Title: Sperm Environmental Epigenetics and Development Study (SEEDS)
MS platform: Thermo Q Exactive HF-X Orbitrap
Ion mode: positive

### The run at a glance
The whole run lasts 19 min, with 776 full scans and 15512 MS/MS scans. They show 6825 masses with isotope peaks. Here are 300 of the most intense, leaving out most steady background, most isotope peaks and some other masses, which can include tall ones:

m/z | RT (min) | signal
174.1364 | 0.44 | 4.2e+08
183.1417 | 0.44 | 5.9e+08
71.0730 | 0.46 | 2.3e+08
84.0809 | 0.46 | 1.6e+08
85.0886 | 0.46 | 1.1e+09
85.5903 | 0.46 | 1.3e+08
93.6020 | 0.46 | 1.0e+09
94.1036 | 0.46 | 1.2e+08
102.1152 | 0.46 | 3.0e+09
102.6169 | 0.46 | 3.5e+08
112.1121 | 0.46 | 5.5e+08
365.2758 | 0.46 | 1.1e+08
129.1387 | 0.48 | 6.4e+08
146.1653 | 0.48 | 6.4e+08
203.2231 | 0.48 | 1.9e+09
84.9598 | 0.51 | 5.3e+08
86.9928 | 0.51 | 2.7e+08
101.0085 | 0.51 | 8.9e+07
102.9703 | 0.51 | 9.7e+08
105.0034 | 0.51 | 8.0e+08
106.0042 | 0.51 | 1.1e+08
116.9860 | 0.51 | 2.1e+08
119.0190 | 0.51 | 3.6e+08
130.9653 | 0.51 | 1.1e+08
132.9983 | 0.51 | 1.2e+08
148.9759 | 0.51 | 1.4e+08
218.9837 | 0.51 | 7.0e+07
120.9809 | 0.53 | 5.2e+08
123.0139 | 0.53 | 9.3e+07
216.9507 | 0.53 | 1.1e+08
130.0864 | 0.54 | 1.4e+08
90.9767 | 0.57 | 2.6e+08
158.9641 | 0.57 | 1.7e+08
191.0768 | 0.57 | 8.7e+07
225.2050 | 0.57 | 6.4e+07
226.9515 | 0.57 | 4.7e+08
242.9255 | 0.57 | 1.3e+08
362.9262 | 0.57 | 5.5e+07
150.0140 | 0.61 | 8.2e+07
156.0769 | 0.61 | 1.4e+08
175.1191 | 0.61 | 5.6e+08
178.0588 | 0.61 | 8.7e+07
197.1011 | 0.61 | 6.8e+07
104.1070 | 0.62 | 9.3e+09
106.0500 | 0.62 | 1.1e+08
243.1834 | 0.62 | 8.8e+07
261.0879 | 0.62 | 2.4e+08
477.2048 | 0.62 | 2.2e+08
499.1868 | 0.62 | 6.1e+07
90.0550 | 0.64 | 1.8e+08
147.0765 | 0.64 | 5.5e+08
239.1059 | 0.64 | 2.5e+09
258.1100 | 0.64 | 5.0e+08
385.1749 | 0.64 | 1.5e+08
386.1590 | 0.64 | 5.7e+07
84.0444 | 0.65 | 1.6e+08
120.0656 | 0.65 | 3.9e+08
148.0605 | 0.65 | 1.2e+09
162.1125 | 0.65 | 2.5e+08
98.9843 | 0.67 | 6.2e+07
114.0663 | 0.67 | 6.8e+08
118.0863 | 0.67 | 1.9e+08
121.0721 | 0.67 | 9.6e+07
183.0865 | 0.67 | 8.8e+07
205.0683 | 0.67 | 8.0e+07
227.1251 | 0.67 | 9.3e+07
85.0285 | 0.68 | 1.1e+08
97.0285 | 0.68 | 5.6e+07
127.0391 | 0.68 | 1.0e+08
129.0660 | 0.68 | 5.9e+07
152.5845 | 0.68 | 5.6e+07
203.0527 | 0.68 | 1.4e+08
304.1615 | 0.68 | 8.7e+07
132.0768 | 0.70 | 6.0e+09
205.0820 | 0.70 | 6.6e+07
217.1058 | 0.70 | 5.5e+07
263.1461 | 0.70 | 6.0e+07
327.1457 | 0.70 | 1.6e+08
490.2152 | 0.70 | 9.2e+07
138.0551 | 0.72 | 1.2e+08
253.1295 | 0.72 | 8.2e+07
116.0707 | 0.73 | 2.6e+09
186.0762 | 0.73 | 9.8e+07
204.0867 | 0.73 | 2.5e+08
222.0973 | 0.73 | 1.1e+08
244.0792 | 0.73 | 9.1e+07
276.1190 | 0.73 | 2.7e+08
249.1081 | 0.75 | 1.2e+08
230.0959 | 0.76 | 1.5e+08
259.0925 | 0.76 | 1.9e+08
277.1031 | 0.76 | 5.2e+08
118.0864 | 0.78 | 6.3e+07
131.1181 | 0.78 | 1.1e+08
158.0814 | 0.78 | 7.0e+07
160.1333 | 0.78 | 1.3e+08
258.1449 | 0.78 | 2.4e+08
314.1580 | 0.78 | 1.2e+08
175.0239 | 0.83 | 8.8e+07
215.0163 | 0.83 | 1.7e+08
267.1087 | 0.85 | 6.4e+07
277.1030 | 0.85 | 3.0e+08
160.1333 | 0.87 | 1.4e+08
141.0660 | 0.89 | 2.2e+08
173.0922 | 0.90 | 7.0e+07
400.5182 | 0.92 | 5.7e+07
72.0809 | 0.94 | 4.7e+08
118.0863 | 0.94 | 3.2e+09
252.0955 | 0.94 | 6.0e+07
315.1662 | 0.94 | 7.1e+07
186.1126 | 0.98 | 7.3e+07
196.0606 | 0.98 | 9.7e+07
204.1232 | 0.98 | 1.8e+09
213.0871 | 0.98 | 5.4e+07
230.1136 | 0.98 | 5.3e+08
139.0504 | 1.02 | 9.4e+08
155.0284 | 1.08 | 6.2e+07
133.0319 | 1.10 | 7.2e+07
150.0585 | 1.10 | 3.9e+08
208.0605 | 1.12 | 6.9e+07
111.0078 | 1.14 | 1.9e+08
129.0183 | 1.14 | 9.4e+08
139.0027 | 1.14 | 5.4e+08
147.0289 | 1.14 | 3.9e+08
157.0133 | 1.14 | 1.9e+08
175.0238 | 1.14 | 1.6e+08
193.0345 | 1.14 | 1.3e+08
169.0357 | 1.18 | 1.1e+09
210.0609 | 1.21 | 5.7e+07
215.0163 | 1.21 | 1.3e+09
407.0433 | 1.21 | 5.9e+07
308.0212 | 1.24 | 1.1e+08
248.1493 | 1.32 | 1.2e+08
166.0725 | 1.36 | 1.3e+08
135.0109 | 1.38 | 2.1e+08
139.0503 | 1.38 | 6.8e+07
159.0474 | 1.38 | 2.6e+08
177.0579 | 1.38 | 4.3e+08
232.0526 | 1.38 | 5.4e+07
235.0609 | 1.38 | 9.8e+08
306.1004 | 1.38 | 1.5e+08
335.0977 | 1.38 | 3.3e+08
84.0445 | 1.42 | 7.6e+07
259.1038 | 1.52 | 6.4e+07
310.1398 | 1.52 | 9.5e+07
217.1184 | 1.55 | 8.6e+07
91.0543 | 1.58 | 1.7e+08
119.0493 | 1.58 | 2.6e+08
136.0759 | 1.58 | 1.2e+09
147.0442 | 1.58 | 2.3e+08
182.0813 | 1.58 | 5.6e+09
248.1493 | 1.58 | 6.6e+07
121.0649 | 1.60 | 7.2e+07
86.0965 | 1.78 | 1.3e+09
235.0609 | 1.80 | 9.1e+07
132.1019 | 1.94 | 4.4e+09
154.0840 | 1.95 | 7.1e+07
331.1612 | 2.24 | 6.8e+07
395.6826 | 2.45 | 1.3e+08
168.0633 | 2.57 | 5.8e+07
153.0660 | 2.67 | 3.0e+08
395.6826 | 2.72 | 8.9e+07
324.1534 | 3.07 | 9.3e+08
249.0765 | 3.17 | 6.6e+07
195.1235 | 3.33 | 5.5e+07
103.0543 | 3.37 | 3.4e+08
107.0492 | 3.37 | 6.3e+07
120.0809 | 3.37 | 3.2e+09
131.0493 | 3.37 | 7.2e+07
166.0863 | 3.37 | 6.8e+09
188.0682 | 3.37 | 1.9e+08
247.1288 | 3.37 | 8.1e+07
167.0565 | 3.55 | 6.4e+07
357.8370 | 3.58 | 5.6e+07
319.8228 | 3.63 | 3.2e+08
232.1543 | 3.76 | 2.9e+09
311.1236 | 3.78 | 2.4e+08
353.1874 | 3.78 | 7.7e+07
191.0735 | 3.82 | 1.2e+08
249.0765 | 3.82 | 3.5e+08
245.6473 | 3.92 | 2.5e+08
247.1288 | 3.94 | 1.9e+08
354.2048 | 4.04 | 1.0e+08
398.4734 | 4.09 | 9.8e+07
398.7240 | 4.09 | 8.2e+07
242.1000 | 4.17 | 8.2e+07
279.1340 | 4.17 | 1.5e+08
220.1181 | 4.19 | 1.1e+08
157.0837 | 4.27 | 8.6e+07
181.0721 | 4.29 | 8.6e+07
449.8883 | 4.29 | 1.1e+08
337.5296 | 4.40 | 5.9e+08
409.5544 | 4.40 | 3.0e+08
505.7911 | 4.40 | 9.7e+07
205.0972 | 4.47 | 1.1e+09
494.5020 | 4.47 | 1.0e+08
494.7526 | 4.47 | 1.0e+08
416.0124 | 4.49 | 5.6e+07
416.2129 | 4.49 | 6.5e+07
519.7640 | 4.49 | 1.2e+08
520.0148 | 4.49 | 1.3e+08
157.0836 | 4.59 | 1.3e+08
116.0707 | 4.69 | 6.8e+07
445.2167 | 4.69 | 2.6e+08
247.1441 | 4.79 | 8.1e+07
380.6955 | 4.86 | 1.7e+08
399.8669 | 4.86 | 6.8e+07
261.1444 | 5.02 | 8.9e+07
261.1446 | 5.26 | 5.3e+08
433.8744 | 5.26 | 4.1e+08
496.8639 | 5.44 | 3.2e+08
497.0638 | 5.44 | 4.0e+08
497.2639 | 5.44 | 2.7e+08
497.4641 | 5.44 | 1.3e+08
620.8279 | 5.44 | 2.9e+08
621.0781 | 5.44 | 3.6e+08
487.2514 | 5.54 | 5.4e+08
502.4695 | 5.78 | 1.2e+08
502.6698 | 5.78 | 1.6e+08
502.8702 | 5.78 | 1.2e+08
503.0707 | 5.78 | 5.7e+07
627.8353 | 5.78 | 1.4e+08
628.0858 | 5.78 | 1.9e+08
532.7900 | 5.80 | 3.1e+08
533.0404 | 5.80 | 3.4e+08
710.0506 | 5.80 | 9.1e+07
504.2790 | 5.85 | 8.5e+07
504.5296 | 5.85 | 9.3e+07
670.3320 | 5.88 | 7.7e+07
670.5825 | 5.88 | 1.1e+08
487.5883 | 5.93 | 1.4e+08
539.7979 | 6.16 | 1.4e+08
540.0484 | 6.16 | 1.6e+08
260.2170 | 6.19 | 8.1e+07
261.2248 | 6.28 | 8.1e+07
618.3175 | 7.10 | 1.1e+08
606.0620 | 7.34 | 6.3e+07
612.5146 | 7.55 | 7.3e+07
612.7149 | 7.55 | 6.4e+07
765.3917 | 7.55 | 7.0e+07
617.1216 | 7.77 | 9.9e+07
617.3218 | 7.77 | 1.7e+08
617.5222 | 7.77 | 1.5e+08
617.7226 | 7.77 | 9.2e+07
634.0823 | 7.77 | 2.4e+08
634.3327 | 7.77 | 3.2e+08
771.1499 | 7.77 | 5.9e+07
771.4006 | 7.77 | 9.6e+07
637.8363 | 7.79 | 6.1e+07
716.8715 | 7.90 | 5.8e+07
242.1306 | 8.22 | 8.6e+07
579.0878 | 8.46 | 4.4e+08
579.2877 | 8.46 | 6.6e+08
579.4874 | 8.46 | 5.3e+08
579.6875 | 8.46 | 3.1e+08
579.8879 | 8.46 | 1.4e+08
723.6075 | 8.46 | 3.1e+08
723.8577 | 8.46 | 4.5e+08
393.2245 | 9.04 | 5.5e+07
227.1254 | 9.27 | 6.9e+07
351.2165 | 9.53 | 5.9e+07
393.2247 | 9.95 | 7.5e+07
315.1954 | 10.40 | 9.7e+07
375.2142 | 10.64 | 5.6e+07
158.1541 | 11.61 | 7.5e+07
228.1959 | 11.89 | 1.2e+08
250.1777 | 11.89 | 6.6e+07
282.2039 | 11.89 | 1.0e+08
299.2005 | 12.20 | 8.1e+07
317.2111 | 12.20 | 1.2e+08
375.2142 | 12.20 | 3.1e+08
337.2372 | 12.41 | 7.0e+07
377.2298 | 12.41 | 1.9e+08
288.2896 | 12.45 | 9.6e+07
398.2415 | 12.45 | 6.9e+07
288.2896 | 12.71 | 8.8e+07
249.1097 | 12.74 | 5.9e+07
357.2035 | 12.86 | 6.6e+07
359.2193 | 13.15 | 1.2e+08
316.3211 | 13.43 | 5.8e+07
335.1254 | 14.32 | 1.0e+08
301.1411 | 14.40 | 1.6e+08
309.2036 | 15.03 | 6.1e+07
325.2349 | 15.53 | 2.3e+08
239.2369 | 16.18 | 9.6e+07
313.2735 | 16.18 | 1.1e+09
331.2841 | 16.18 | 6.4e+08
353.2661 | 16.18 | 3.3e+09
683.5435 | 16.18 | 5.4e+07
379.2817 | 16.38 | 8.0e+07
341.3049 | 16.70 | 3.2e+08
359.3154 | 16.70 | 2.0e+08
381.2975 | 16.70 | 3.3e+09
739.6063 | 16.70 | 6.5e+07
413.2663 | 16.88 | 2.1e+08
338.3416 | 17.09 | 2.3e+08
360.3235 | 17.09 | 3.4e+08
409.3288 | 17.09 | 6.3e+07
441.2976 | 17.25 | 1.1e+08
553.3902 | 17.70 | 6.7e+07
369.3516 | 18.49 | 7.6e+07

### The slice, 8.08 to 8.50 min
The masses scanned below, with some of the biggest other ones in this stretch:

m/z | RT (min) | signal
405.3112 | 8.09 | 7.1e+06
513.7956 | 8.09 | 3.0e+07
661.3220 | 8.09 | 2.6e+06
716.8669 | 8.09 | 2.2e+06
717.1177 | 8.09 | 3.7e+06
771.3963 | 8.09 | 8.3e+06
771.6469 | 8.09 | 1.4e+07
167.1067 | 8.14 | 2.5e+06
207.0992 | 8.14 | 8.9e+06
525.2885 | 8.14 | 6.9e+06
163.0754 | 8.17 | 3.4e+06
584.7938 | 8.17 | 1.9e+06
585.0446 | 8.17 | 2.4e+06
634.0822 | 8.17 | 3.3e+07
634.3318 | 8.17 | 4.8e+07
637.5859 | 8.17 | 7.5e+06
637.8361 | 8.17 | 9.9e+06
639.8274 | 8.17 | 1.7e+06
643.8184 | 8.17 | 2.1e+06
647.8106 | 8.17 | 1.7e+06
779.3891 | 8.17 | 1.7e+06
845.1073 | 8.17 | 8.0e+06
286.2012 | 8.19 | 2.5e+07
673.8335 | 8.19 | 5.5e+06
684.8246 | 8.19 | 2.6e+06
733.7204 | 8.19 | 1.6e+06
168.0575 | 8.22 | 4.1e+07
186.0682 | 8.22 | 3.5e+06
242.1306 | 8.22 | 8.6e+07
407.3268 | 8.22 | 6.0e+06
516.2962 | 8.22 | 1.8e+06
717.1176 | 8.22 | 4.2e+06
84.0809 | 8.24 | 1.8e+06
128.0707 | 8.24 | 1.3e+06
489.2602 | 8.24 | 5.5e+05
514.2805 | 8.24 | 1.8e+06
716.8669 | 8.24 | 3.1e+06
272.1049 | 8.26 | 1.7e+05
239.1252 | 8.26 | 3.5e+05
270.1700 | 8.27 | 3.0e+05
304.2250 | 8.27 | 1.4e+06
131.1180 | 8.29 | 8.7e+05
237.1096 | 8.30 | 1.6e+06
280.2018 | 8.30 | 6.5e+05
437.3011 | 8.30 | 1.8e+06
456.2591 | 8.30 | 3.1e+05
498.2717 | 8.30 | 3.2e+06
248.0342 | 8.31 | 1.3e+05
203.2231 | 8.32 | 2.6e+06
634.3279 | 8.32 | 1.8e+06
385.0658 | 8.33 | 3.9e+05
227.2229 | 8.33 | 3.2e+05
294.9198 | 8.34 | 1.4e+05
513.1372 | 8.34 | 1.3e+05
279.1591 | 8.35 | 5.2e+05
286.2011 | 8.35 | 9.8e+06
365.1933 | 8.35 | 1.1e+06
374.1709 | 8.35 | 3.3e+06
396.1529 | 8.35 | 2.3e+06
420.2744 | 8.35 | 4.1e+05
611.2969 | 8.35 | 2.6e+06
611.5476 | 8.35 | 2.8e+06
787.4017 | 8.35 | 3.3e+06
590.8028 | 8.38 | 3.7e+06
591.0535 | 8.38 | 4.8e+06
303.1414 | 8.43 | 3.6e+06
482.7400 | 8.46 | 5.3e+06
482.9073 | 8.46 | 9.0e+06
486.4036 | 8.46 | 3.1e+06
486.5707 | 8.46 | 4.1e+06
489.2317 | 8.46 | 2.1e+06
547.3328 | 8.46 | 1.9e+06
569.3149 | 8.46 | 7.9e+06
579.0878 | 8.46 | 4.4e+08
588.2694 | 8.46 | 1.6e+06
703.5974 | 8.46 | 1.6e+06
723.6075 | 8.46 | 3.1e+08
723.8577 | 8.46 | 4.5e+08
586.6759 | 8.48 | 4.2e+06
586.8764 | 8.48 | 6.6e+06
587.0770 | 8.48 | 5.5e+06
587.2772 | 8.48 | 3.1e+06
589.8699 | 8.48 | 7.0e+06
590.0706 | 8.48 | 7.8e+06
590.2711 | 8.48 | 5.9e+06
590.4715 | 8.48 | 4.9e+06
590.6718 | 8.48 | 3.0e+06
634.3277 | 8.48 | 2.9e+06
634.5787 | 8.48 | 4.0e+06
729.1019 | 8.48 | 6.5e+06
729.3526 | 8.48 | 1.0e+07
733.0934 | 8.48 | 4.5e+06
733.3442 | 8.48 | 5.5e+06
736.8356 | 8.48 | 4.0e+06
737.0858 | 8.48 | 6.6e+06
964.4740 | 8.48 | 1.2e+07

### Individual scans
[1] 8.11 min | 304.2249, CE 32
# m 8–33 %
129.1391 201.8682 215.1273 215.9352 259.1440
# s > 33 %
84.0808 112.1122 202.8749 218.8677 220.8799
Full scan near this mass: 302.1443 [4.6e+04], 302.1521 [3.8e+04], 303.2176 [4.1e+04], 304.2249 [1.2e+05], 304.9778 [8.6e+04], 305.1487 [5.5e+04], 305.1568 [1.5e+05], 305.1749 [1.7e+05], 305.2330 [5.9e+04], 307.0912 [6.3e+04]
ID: Low-mass fragments fit 129.1391 C7H17N2+, 112.1122 C7H14N+, 84.0808 C5H10N+.

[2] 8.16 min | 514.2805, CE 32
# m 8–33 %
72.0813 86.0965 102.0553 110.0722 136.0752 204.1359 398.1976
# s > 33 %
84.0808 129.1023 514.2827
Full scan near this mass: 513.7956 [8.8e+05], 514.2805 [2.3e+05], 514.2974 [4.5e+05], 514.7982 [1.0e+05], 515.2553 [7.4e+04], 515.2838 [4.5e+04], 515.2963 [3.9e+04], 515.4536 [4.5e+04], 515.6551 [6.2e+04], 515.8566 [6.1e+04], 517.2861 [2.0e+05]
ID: Tentative composition C29H40NO7+. This scan alone may not settle the call. Estimated probability 0.76. The spectrum may be mixed.
Peaks:
514.2827 = C29H40NO7+ (precursor)
398.1976 = C23H28NO5+ loss of C6H12O2
136.0752 = C8H10NO+
102.0553 = C4H8NO2+
86.0965 = C5H12N+
84.0808 = C5H10N+
72.0813 = C4H10N+

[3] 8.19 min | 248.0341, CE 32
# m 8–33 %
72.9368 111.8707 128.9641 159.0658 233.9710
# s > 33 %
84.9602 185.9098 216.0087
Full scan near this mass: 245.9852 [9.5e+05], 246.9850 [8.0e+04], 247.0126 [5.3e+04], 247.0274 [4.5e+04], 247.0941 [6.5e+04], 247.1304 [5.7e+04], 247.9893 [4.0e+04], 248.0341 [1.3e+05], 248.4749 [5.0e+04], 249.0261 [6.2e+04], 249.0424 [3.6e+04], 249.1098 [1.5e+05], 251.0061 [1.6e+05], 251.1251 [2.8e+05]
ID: Likely inorganic or metal-containing ion. Estimated probability 0.65.

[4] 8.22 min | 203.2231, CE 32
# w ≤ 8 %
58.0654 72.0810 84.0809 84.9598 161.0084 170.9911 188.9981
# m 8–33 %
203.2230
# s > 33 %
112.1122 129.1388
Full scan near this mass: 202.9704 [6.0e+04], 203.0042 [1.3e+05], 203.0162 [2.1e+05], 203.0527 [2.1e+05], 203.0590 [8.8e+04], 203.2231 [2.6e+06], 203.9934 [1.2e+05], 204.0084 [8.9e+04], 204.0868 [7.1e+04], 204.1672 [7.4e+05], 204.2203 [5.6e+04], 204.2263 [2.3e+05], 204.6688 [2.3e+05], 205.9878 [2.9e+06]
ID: Level 2: Spermine | C10H26N4 | [M+H]+ | NCCCNCCCCNCCCN.
Peaks:
203.2230 = C10H27N4+ (precursor)
129.1388 = C7H17N2+ from *CCCCNCCCN
84.0809 = C5H10N+
72.0810 = C4H10N+ loss of C6H17N3
58.0654 = C3H8N+ loss of C7H19N3

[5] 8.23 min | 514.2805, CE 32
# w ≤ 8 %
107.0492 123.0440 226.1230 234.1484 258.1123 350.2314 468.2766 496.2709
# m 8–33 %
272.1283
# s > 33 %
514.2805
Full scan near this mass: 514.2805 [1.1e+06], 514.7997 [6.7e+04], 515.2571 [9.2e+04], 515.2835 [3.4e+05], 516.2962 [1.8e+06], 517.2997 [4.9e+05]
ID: Ion formula C29H40NO7+; adduct and structure open. Estimated probability 0.93.
Peaks:
514.2805 = C29H40NO7+ (precursor)
496.2709 = C29H38NO6+ loss of H2O
272.1283 = C16H18NO3+
258.1123 = C15H16NO3+
234.1484 = C14H20NO2+
226.1230 = C15H16NO+
123.0440 = C7H7O2+
107.0492 = C7H7O+

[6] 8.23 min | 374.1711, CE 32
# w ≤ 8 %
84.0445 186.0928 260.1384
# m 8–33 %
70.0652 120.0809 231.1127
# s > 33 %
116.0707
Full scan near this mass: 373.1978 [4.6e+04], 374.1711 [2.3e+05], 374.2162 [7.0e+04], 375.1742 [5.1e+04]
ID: [M+H]+ of C19H23N3O5; a weak lead is O=C1CCC(C(=O)NC(Cc2ccccc2)C(=O)N2CCCC2C(=O)O)N1 or something close to it. Estimated probability 0.62.
Peaks:
231.1127 = C13H15N2O2+ loss of C6H9NO3
120.0809 = C8H10N+
116.0707 = C5H10NO2+
84.0445 = C4H6NO+
70.0652 = C4H8N+

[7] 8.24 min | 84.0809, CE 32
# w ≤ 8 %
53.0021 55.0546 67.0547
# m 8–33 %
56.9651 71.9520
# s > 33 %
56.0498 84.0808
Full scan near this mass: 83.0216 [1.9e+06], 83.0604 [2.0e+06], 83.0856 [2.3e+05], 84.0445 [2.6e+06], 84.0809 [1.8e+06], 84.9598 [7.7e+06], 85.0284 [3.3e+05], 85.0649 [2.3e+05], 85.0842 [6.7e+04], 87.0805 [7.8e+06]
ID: Ion formula C5H10N+; adduct and structure open. Possibly formed in the source. Estimated probability 1.00.
Peaks:
84.0808 = C5H10N+ (precursor)
67.0547 = C5H7+ loss of NH3
56.0498 = C3H6N+ loss of C2H4
55.0546 = C4H7+ loss of CH3N

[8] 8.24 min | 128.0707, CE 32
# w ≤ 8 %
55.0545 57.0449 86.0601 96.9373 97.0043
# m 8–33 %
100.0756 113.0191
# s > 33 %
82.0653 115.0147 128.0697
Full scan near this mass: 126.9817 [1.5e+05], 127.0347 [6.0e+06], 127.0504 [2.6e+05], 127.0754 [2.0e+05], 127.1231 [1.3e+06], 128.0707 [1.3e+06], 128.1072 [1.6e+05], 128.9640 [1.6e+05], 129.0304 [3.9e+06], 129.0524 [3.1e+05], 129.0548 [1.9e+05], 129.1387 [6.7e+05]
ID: Ion formula C6H10NO2+; adduct and structure open.

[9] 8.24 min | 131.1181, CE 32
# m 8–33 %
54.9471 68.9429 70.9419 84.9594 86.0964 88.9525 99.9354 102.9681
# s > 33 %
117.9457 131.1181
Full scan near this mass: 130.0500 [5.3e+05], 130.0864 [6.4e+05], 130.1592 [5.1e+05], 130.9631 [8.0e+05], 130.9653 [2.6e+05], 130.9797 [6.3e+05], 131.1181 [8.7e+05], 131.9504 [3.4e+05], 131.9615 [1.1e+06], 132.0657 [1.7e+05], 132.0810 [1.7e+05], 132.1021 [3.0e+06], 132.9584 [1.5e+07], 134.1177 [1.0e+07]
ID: Likely inorganic or metal-containing ion. Estimated probability 0.80. The spectrum may be mixed.

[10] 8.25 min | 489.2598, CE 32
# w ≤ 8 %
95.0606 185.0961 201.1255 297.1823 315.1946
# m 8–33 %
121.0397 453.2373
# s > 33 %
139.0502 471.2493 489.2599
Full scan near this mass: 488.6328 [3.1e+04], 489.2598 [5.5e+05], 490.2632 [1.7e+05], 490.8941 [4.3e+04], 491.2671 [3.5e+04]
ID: Likely formula C26H36N2O7 ([M+H]+, ion C26H37N2O7+). Estimated probability 0.90. Likely class: Prenol lipids.
Peaks:
489.2599 = C26H37N2O7+ (precursor)
471.2493 = C26H35N2O6+ loss of H2O
185.0961 = C13H13O+
139.0502 = C6H7N2O2+
121.0397 = C6H5N2O+
95.0606 = C5H7N2+

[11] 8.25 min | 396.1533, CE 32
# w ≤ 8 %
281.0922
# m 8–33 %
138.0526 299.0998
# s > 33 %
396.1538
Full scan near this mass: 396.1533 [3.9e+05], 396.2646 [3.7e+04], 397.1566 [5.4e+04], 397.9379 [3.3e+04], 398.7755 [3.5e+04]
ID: Appears at about the same time as scan 6, and together they fit one molecule, C19H23N3O5, as [M+H]+ there and [M+Na]+ here. That would make the ion C19H23N3NaO5+.
Peaks:
396.1538 = C19H23N3NaO5+ (precursor)
299.0998 = C14H16N2NaO4+ loss of C5H7NO
281.0922 = C16H13N2O3+
138.0526 = C5H9NNaO2+
Possible structures for C19H23N3O5 [M+Na]+ (probability):
O=C1CCC(C(=O)NC(Cc2ccccc2)C(=O)N2CCCC2C(=O)O)N1 (48%)
CC(C)CC(C(=O)N1CCCC1C(=O)O)n1c(O)nc2ccccc2c1=O (5%)
none of these (47%)

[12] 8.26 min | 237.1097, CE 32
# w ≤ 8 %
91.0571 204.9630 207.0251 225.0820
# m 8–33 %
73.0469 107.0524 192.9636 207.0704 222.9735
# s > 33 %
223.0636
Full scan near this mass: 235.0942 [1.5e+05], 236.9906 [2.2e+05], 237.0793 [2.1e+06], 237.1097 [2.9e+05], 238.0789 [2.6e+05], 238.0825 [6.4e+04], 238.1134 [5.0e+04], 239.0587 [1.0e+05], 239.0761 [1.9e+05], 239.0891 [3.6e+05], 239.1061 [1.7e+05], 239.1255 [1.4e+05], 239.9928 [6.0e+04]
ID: Likely siloxane background ion. Estimated probability 0.95. The spectrum may be mixed.

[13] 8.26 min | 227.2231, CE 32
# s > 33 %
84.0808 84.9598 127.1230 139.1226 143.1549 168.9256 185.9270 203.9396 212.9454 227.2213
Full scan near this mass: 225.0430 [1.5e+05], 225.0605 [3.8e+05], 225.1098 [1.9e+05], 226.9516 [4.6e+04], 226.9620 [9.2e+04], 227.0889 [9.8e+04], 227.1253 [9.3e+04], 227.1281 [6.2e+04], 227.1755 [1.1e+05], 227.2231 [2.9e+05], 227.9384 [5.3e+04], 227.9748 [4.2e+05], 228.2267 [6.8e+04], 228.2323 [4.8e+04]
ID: Low-mass fragments fit 143.1549 C8H19N2+, 127.1230 C7H15N2+, 84.0808 C5H10N+. The spectrum may be mixed.

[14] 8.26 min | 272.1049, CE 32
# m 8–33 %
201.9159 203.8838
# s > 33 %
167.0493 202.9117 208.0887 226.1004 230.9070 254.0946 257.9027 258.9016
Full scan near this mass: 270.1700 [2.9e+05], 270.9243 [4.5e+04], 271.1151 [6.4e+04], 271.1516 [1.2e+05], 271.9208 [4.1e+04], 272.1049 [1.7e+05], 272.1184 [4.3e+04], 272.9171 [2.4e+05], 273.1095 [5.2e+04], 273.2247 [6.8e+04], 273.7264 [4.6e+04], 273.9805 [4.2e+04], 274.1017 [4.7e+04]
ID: Losses from the precursor: H2O to 254.0946, CH2O2 to 226.1004, CH2O2 + H2O to 208.0887.

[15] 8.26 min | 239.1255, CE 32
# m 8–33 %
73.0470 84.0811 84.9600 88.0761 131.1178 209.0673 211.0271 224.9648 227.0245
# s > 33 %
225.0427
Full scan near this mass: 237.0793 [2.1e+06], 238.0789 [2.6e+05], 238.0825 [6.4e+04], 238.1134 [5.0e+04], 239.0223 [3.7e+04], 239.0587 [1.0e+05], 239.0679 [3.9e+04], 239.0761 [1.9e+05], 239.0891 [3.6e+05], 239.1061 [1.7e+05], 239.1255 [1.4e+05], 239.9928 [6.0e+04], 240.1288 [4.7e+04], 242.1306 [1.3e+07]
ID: Likely siloxane background ion. Estimated probability 0.95. The spectrum may be mixed.

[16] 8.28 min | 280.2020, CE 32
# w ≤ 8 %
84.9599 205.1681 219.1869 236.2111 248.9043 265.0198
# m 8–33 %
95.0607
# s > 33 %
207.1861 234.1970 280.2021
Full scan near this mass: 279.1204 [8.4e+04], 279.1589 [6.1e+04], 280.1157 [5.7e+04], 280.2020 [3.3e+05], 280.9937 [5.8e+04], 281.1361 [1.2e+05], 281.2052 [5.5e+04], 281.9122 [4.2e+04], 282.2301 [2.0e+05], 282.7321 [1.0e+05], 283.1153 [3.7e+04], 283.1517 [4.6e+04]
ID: Likely formula C15H25N3O2 ([M+H]+, ion C15H26N3O2+). Estimated probability 0.90.
Peaks:
280.2021 = C15H26N3O2+ (precursor)
234.1970 = C14H24N3+ loss of CH2O2
207.1861 = C13H23N2+ loss of C2H3NO2
95.0607 = C5H7N2+ loss of C10H19NO2
Possible structures for C15H25N3O2 [M+H]+ (probability):
CCCCCCCCC1NC(C(=O)O)Cc2[nH]cnc21 (in silico) (18%)
CCCCCCCC1NC(C(=O)O)Cc2c1ncn2C (in silico) (4%)
none of these (78%)

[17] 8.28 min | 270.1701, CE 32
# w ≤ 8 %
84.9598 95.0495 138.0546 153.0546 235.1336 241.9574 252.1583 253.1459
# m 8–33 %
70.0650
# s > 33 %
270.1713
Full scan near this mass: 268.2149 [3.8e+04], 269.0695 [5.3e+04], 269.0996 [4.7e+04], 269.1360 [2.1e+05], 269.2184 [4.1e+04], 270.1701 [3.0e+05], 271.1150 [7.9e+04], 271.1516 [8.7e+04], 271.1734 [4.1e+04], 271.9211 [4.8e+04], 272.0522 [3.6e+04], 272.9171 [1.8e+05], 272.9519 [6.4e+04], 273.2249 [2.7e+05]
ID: Tentative composition C14H24NO4+. Estimated probability 0.88.
Peaks:
270.1713 = C14H24NO4+ (precursor)
235.1336 = C14H19O3+ loss of H2O + NH3
153.0546 = C8H9O3+ loss of C6H15NO
138.0546 = C7H8NO2+ loss of C7H16O2
95.0495 = C6H7O+ loss of C8H17NO3
70.0650 = C4H8N+

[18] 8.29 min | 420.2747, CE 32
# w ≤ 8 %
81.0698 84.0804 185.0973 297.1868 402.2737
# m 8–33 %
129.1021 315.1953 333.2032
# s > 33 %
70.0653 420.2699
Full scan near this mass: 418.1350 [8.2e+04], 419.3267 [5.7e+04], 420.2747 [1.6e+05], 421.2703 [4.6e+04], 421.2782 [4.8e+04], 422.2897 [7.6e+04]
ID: Ranked ion formulas (unconfirmed): C24H38NO5+, score 0.88. Under C24H38NO5+: assigned ions: 315.1953 C20H27O3+, 81.0698 C6H9+.

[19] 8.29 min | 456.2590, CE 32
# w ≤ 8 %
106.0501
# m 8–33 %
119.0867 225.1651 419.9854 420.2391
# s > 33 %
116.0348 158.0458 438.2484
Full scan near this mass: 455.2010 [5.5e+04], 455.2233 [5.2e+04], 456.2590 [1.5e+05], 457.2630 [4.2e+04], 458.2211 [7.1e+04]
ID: Ion formula C23H38NO8+; adduct and structure open. Estimated probability 0.93.
Peaks:
438.2484 = C23H36NO7+ loss of H2O
420.2391 = C23H34NO6+ loss of 2 H2O
158.0458 = C6H8NO4+
116.0348 = C4H6NO3+
106.0501 = C3H8NO3+

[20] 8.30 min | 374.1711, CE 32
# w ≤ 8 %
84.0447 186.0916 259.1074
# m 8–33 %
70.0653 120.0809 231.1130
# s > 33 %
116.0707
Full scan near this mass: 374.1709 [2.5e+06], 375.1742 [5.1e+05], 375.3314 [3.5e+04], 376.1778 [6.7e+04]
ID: [M+H]+ of C19H23N3O5; a weak lead is O=C1CCC(C(=O)NC(Cc2ccccc2)C(=O)N2CCCC2C(=O)O)N1 or something close to it. Estimated probability 0.62.
Peaks:
231.1130 = C13H15N2O2+ loss of C6H9NO3
120.0809 = C8H10N+
116.0707 = C5H10NO2+
70.0653 = C4H8N+

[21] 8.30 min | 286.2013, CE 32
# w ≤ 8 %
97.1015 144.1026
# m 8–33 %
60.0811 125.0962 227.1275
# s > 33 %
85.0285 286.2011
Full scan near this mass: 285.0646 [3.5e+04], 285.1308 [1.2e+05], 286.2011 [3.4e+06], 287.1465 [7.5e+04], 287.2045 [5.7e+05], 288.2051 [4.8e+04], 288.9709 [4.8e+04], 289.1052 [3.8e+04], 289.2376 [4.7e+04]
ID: Ion formula C15H28NO4+; adduct and structure open. Estimated probability 1.00. Likely class: Fatty Acyls.
Peaks:
286.2011 = C15H28NO4+ (precursor)
227.1275 = C12H19O4+ loss of C3H9N
125.0962 = C8H13O+ loss of C7H15NO3
85.0285 = C4H5O2+
60.0811 = C3H10N+

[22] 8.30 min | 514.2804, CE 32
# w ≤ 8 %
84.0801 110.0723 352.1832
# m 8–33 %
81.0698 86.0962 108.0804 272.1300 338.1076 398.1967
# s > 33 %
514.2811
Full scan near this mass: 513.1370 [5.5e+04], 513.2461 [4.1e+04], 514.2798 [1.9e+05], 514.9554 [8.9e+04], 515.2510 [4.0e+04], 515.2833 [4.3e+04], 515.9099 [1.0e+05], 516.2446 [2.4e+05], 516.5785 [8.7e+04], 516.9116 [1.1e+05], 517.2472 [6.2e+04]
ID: Ion formula C29H40NO7+; adduct and structure open. This scan alone may not settle the call. Estimated probability 0.91.
Peaks:
514.2811 = C29H40NO7+ (precursor)
398.1967 = C23H28NO5+ loss of C6H12O2
352.1832 = C26H24O+•
108.0804 = C7H10N+
86.0962 = C5H12N+
84.0801 = C5H10N+
81.0698 = C6H9+

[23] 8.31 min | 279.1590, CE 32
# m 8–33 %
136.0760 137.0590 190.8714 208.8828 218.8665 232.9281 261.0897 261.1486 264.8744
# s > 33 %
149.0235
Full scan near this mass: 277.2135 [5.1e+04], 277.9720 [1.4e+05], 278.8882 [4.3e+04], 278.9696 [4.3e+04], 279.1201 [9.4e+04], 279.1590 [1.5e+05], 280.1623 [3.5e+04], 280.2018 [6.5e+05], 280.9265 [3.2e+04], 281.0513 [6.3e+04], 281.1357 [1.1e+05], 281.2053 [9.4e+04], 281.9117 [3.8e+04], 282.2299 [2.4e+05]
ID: Ion formula C16H23O4+; adduct and structure open. Estimated probability 0.99.
Peaks:
261.1486 = C16H21O3+ loss of H2O
149.0235 = C8H5O3+ loss of C8H18O
137.0590 = C8H9O2+ loss of C8H14O2
Possible structures for C16H22O4 [M+H]+ (probability):
Octyl hydrogen phthalate, CCCCCCCCOC(=O)c1ccccc1C(=O)O (16%)
Diisobutyl phthalate, CC(C)COC(=O)c1ccccc1C(=O)OCC(C)C (5%)
Dibutyl phthalate, CCCCOC(=O)c1ccccc1C(=O)OCCCC (4%)
none of these (75%)

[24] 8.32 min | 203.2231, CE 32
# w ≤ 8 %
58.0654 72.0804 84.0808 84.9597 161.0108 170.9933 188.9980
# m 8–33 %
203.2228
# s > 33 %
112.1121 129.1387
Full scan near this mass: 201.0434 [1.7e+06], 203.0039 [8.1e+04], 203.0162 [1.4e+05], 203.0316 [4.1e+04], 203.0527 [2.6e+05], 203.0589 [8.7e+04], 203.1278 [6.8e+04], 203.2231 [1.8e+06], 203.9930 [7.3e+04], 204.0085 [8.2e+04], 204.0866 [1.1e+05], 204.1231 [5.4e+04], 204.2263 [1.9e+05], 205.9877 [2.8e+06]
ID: C10H26N4, seen as [M+H]+. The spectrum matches Spermine, NCCCNCCCCNCCCN (MSI level 2).
Peaks:
203.2228 = C10H27N4+ (precursor)
129.1387 = C7H17N2+ from *CCCCNCCCN
84.0808 = C5H10N+
72.0804 = C4H10N+ loss of C6H17N3
58.0654 = C3H8N+ loss of C7H19N3

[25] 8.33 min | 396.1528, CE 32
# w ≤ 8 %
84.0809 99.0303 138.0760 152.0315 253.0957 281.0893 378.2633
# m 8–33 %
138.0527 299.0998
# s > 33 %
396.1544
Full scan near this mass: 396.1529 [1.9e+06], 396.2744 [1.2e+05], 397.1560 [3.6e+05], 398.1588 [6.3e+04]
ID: Elutes with scan 6, and together they fit one molecule, C19H23N3O5, as [M+H]+ there and [M+Na]+ here. That would make the ion C19H23N3NaO5+.
Peaks:
396.1544 = C19H23N3NaO5+ (precursor)
299.0998 = C14H16N2NaO4+ loss of C5H7NO
281.0893 = C14H14N2NaO3+ loss of C5H9NO2
253.0957 = C13H14N2NaO2+ loss of C6H9NO3
152.0315 = C5H7NNaO3+
138.0527 = C5H9NNaO2+
Possible structures for C19H23N3O5 [M+Na]+ (probability):
O=C1CCC(C(=O)NC(Cc2ccccc2)C(=O)N2CCCC2C(=O)O)N1 (48%)
CC(C)CC(C(=O)N1CCCC1C(=O)O)n1c(O)nc2ccccc2c1=O (5%)
none of these (47%)

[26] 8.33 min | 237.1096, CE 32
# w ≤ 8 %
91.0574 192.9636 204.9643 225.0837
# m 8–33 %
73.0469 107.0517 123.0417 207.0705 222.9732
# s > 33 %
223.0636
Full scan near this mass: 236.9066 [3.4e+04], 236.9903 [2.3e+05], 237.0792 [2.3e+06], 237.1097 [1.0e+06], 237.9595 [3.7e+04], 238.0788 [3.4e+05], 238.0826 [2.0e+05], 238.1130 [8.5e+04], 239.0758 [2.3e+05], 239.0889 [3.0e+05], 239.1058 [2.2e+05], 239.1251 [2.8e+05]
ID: Likely siloxane background ion. Estimated probability 0.95. The spectrum may be mixed.

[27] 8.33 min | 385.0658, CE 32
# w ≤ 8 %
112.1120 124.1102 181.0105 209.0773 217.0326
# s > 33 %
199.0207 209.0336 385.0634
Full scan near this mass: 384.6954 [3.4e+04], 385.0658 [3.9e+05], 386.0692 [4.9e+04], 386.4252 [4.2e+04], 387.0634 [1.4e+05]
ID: Losses from the precursor: C6H8O6 to 209.0336. Low-mass fragments fit 112.1120 C7H14N+.

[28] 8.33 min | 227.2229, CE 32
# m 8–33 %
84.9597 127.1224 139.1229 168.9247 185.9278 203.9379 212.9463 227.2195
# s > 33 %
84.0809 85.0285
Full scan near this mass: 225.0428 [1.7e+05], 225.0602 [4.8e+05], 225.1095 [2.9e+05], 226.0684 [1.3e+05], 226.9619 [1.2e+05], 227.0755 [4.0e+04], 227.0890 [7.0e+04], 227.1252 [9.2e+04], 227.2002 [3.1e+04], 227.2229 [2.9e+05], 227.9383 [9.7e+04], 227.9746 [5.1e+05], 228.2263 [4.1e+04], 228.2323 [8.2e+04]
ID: Tentative composition C12H27N4+. The call may need more than this one scan. Some main peaks are unassigned, so the spectrum may be mixed. The spectrum may be mixed.

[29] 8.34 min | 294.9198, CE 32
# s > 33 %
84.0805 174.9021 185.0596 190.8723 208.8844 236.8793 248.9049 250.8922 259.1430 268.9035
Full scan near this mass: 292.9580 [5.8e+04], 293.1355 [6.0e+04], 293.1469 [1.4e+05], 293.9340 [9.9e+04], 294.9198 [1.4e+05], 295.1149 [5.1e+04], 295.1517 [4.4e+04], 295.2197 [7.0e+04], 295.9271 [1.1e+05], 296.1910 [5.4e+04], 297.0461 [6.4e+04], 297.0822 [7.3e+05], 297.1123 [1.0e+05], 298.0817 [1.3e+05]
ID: Likely inorganic or metal-containing ion. Estimated probability 0.80. The spectrum may be mixed.

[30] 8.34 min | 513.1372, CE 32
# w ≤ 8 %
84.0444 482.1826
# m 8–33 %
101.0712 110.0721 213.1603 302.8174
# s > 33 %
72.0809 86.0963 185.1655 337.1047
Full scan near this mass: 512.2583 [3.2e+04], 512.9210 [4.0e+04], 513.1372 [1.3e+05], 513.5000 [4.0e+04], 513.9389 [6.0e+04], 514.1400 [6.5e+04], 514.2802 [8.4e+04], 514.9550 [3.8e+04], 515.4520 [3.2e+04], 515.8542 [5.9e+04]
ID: Losses from the precursor: C6H8O6 to 337.1047. Low-mass fragments fit 101.0712 C4H9N2O+, 86.0963 C5H12N+, 84.0444 C4H6NO+, 72.0809 C4H10N+.

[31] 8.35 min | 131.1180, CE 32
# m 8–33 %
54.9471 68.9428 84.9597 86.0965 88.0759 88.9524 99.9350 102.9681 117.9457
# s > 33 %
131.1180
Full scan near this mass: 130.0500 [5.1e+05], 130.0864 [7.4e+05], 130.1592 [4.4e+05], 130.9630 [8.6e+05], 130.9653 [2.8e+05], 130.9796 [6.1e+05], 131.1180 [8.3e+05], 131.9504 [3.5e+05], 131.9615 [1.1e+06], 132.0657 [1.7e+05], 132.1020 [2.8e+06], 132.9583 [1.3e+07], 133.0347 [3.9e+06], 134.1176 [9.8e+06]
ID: Likely inorganic or metal-containing ion. Estimated probability 0.80. The spectrum may be mixed.

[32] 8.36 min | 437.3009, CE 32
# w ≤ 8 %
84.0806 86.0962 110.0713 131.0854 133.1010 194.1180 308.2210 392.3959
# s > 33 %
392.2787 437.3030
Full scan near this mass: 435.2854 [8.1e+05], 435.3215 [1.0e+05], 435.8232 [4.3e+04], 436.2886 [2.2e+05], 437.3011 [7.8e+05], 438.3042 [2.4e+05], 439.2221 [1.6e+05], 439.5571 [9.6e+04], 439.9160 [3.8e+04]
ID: Ion formula C24H41N2O5+; adduct and structure open. This ion alone may not settle the call. Estimated probability 0.91.
Peaks:
437.3030 = C24H41N2O5+ (precursor)
392.2787 = C23H38NO4+ loss of CH3NO
133.1010 = C10H13+
86.0962 = C5H12N+
84.0806 = C5H10N+

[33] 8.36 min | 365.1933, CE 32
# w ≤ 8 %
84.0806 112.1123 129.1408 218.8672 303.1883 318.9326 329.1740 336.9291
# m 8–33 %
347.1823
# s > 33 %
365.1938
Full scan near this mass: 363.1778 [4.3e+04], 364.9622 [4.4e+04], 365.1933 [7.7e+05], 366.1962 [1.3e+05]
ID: Likely formula C18H30O6 ([M+Na]+, ion C18H30NaO6+). Estimated probability 0.94.
Peaks:
365.1938 = C18H30NaO6+ (precursor)
347.1823 = C18H28NaO5+ loss of H2O
Possible structures for C18H30O6 [M+Na]+ (probability):
2,3-Dinor-6-keto-prostaglandin F1 a, CCCCCC(O)C=CC1C(O)CC(O)C1CC(=O)CCC(=O)O (35%)
2,3-Dinor-TXB2 (LMFA03030003), CCCCCC(O)C=CC1OC(O)CC(O)C1CC=CCC(=O)O (14%)
CCCCCC(C=CC1C(O)CC(=O)C1CCCCC(=O)O)OO (3%)
none of these (48%)

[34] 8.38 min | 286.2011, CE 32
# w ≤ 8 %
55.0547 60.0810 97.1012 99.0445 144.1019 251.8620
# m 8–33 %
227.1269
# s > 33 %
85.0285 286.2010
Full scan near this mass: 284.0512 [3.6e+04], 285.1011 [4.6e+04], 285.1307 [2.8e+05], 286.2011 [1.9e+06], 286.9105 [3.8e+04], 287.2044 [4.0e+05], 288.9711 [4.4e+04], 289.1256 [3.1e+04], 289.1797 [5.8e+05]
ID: acylcarnitine; CAR 8:1; C15H27NO4; [M+H]+.
Peaks:
286.2010 = C15H28NO4+ (precursor)
97.1012 = C7H13+ loss of C8H15NO4
85.0285 = C4H5O2+
60.0810 = C3H10N+

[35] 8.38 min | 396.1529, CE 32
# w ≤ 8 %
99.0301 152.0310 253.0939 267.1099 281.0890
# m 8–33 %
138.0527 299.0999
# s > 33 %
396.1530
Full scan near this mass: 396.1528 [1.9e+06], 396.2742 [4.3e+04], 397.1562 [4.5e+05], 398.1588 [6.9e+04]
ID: Elutes with scan 6, and together they fit one molecule, C19H23N3O5, as [M+H]+ there and [M+Na]+ here. That would make the ion C19H23N3NaO5+.
Peaks:
396.1530 = C19H23N3NaO5+ (precursor)
299.0999 = C14H16N2NaO4+ loss of C5H7NO
281.0890 = C14H14N2NaO3+ loss of C5H9NO2
138.0527 = C5H9NNaO2+
Possible structures for C19H23N3O5 [M+Na]+ (probability):
O=C1CCC(C(=O)NC(Cc2ccccc2)C(=O)N2CCCC2C(=O)O)N1 (48%)
CC(C)CC(C(=O)N1CCCC1C(=O)O)n1c(O)nc2ccccc2c1=O (5%)
none of these (47%)

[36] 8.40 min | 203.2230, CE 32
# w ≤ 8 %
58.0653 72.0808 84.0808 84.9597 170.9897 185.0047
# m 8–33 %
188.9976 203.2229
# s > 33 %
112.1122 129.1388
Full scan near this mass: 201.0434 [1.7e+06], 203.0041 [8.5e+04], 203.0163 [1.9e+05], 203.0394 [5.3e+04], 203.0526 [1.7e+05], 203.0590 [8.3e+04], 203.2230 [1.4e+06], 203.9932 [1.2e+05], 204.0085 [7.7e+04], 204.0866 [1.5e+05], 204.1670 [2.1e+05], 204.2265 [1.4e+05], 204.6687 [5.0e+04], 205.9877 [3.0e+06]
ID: Putatively Spermine (C10H26N4, [M+H]+): NCCCNCCCCNCCCN.
Peaks:
203.2229 = C10H27N4+ (precursor)
129.1388 = C7H17N2+ from *CCCCNCCCN
84.0808 = C5H10N+
72.0808 = C4H10N+ loss of C6H17N3
58.0653 = C3H8N+ loss of C7H19N3

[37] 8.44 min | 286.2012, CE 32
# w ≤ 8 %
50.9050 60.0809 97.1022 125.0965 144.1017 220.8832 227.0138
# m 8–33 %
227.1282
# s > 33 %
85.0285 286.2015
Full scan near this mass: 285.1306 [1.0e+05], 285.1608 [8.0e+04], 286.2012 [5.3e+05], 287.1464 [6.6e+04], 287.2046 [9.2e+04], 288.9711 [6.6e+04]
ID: Ion formula C15H28NO4+; adduct and structure open. Estimated probability 1.00.
Peaks:
286.2015 = C15H28NO4+ (precursor)
227.1282 = C12H19O4+ loss of C3H9N
125.0965 = C8H13O+ loss of C7H15NO3
85.0285 = C4H5O2+
60.0809 = C3H10N+

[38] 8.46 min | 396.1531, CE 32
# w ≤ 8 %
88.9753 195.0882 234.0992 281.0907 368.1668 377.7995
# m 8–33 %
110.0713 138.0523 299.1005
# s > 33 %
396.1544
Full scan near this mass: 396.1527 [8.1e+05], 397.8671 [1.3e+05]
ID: This mass peaks at the same time as that of scan 6, and the two masses fit one molecule, C19H23N3O5, as [M+H]+ there and [M+Na]+ here. The ion is then C19H23N3NaO5+.
Peaks:
396.1544 = C19H23N3NaO5+ (precursor)
299.1005 = C14H16N2NaO4+ loss of C5H7NO
281.0907 = C14H14N2NaO3+ loss of C5H9NO2
138.0523 = C5H9NNaO2+
110.0713 = C5H8N3+
Possible structures for C19H23N3O5 [M+Na]+ (probability):
O=C1CCC(C(=O)NC(Cc2ccccc2)C(=O)N2CCCC2C(=O)O)N1 (48%)
CC(C)CC(C(=O)N1CCCC1C(=O)O)n1c(O)nc2ccccc2c1=O (5%)
none of these (47%)

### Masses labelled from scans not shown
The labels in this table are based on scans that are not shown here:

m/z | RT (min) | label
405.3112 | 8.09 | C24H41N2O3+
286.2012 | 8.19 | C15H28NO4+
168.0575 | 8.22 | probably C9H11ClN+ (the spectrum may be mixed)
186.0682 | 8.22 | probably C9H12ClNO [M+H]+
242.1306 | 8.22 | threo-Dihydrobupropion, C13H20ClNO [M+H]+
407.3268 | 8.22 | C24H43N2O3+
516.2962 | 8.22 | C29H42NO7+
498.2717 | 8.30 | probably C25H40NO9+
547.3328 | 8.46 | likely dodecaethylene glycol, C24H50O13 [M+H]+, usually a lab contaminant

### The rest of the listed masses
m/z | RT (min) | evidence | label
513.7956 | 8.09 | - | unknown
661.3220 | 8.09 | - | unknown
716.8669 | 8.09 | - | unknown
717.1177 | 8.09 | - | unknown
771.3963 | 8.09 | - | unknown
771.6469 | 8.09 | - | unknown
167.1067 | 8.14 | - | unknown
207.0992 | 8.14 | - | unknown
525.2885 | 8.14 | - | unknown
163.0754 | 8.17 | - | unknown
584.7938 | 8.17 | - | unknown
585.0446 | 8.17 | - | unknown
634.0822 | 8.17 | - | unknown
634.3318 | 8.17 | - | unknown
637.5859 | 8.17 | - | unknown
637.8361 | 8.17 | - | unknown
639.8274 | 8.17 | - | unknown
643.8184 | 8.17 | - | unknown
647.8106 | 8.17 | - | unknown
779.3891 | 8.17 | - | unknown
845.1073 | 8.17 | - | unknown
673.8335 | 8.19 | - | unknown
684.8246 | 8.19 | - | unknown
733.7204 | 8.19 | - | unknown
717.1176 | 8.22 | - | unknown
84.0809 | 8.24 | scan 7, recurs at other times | C5H10N+ (perhaps background, or a peak's tail)
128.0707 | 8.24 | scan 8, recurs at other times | probably C6H10NO2+ (perhaps background, or a peak's tail)
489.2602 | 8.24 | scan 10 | probably C26H36N2O7 [M+H]+
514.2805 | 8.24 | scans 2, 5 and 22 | tentatively C29H40NO7+ (the spectrum may be mixed)
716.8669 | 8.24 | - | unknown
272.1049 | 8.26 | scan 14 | unknown
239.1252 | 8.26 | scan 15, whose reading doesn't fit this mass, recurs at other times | unknown (perhaps background, or a peak's tail)
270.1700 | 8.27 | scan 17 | tentatively C14H24NO4+
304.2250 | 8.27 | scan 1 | unknown
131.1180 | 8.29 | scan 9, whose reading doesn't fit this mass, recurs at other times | unknown (perhaps background, or a peak's tail)
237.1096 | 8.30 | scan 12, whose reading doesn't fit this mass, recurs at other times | unknown (perhaps background, or a peak's tail)
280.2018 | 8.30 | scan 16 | probably C15H25N3O2 [M+H]+
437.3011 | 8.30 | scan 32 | probably C24H41N2O5+
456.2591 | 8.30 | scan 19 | C23H38NO8+
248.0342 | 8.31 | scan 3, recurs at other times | probably an inorganic or metal-containing ion (perhaps background, or a peak's tail)
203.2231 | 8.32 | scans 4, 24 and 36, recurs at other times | putatively Spermine, C10H26N4 [M+H]+ (perhaps background, or a peak's tail)
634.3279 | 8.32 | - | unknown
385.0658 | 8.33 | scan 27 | unknown
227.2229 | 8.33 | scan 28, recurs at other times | tentatively C12H27N4+ (the spectrum may be mixed) (perhaps background, or a peak's tail)
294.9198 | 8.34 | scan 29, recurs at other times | probably an inorganic or metal-containing ion (perhaps background, or a peak's tail)
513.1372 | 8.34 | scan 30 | unknown
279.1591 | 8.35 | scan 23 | C16H23O4+
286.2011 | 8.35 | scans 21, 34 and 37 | CAR 8:1, C15H27NO4 [M+H]+
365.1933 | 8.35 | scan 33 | probably C18H30O6 [M+Na]+
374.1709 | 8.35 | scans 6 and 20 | tentatively O=C1CCC(C(=O)NC(Cc2ccccc2)C(=O)N2CCCC2C(=O)O)N1 or an isomer, C19H23N3O5 [M+H]+
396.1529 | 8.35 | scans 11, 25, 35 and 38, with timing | probably [M+Na]+ of the molecule that gives 374.1709 (C19H23N3O5)
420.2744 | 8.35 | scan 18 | unknown
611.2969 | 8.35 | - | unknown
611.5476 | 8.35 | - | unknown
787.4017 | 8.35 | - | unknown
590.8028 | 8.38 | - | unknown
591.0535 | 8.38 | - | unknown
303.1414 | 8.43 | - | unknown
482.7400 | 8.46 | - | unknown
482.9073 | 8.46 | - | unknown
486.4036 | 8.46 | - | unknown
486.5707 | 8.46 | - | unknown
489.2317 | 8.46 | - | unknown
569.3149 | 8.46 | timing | probably [M+Na]+ of the molecule that gives 547.3328 (likely dodecaethylene glycol), usually a lab contaminant
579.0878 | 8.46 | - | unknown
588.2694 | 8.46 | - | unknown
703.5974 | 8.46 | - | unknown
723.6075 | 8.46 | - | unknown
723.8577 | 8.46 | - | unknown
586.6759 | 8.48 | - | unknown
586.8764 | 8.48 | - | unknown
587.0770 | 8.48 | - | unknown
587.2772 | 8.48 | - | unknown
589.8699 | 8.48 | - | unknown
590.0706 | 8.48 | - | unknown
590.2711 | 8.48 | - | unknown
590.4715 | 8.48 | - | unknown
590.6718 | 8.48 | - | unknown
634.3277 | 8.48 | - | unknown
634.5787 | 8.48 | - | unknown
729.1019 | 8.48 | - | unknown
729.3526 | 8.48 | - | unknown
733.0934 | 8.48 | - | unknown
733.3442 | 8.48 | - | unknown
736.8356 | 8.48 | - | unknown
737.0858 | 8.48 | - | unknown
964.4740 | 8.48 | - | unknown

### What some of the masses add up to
- At 8.35 min, 2 masses probably come from one molecule, tentatively O=C1CCC(C(=O)NC(Cc2ccccc2)C(=O)N2CCCC2C(=O)O)N1 or an isomer (C19H23N3O5): 374.1709 [M+H]+ and 396.1529 [M+Na]+.
- At 8.46 min, 2 masses probably come from one molecule, likely dodecaethylene glycol (C24H50O13), usually a lab contaminant: 547.3328 [M+H]+ and 569.3149 [M+Na]+.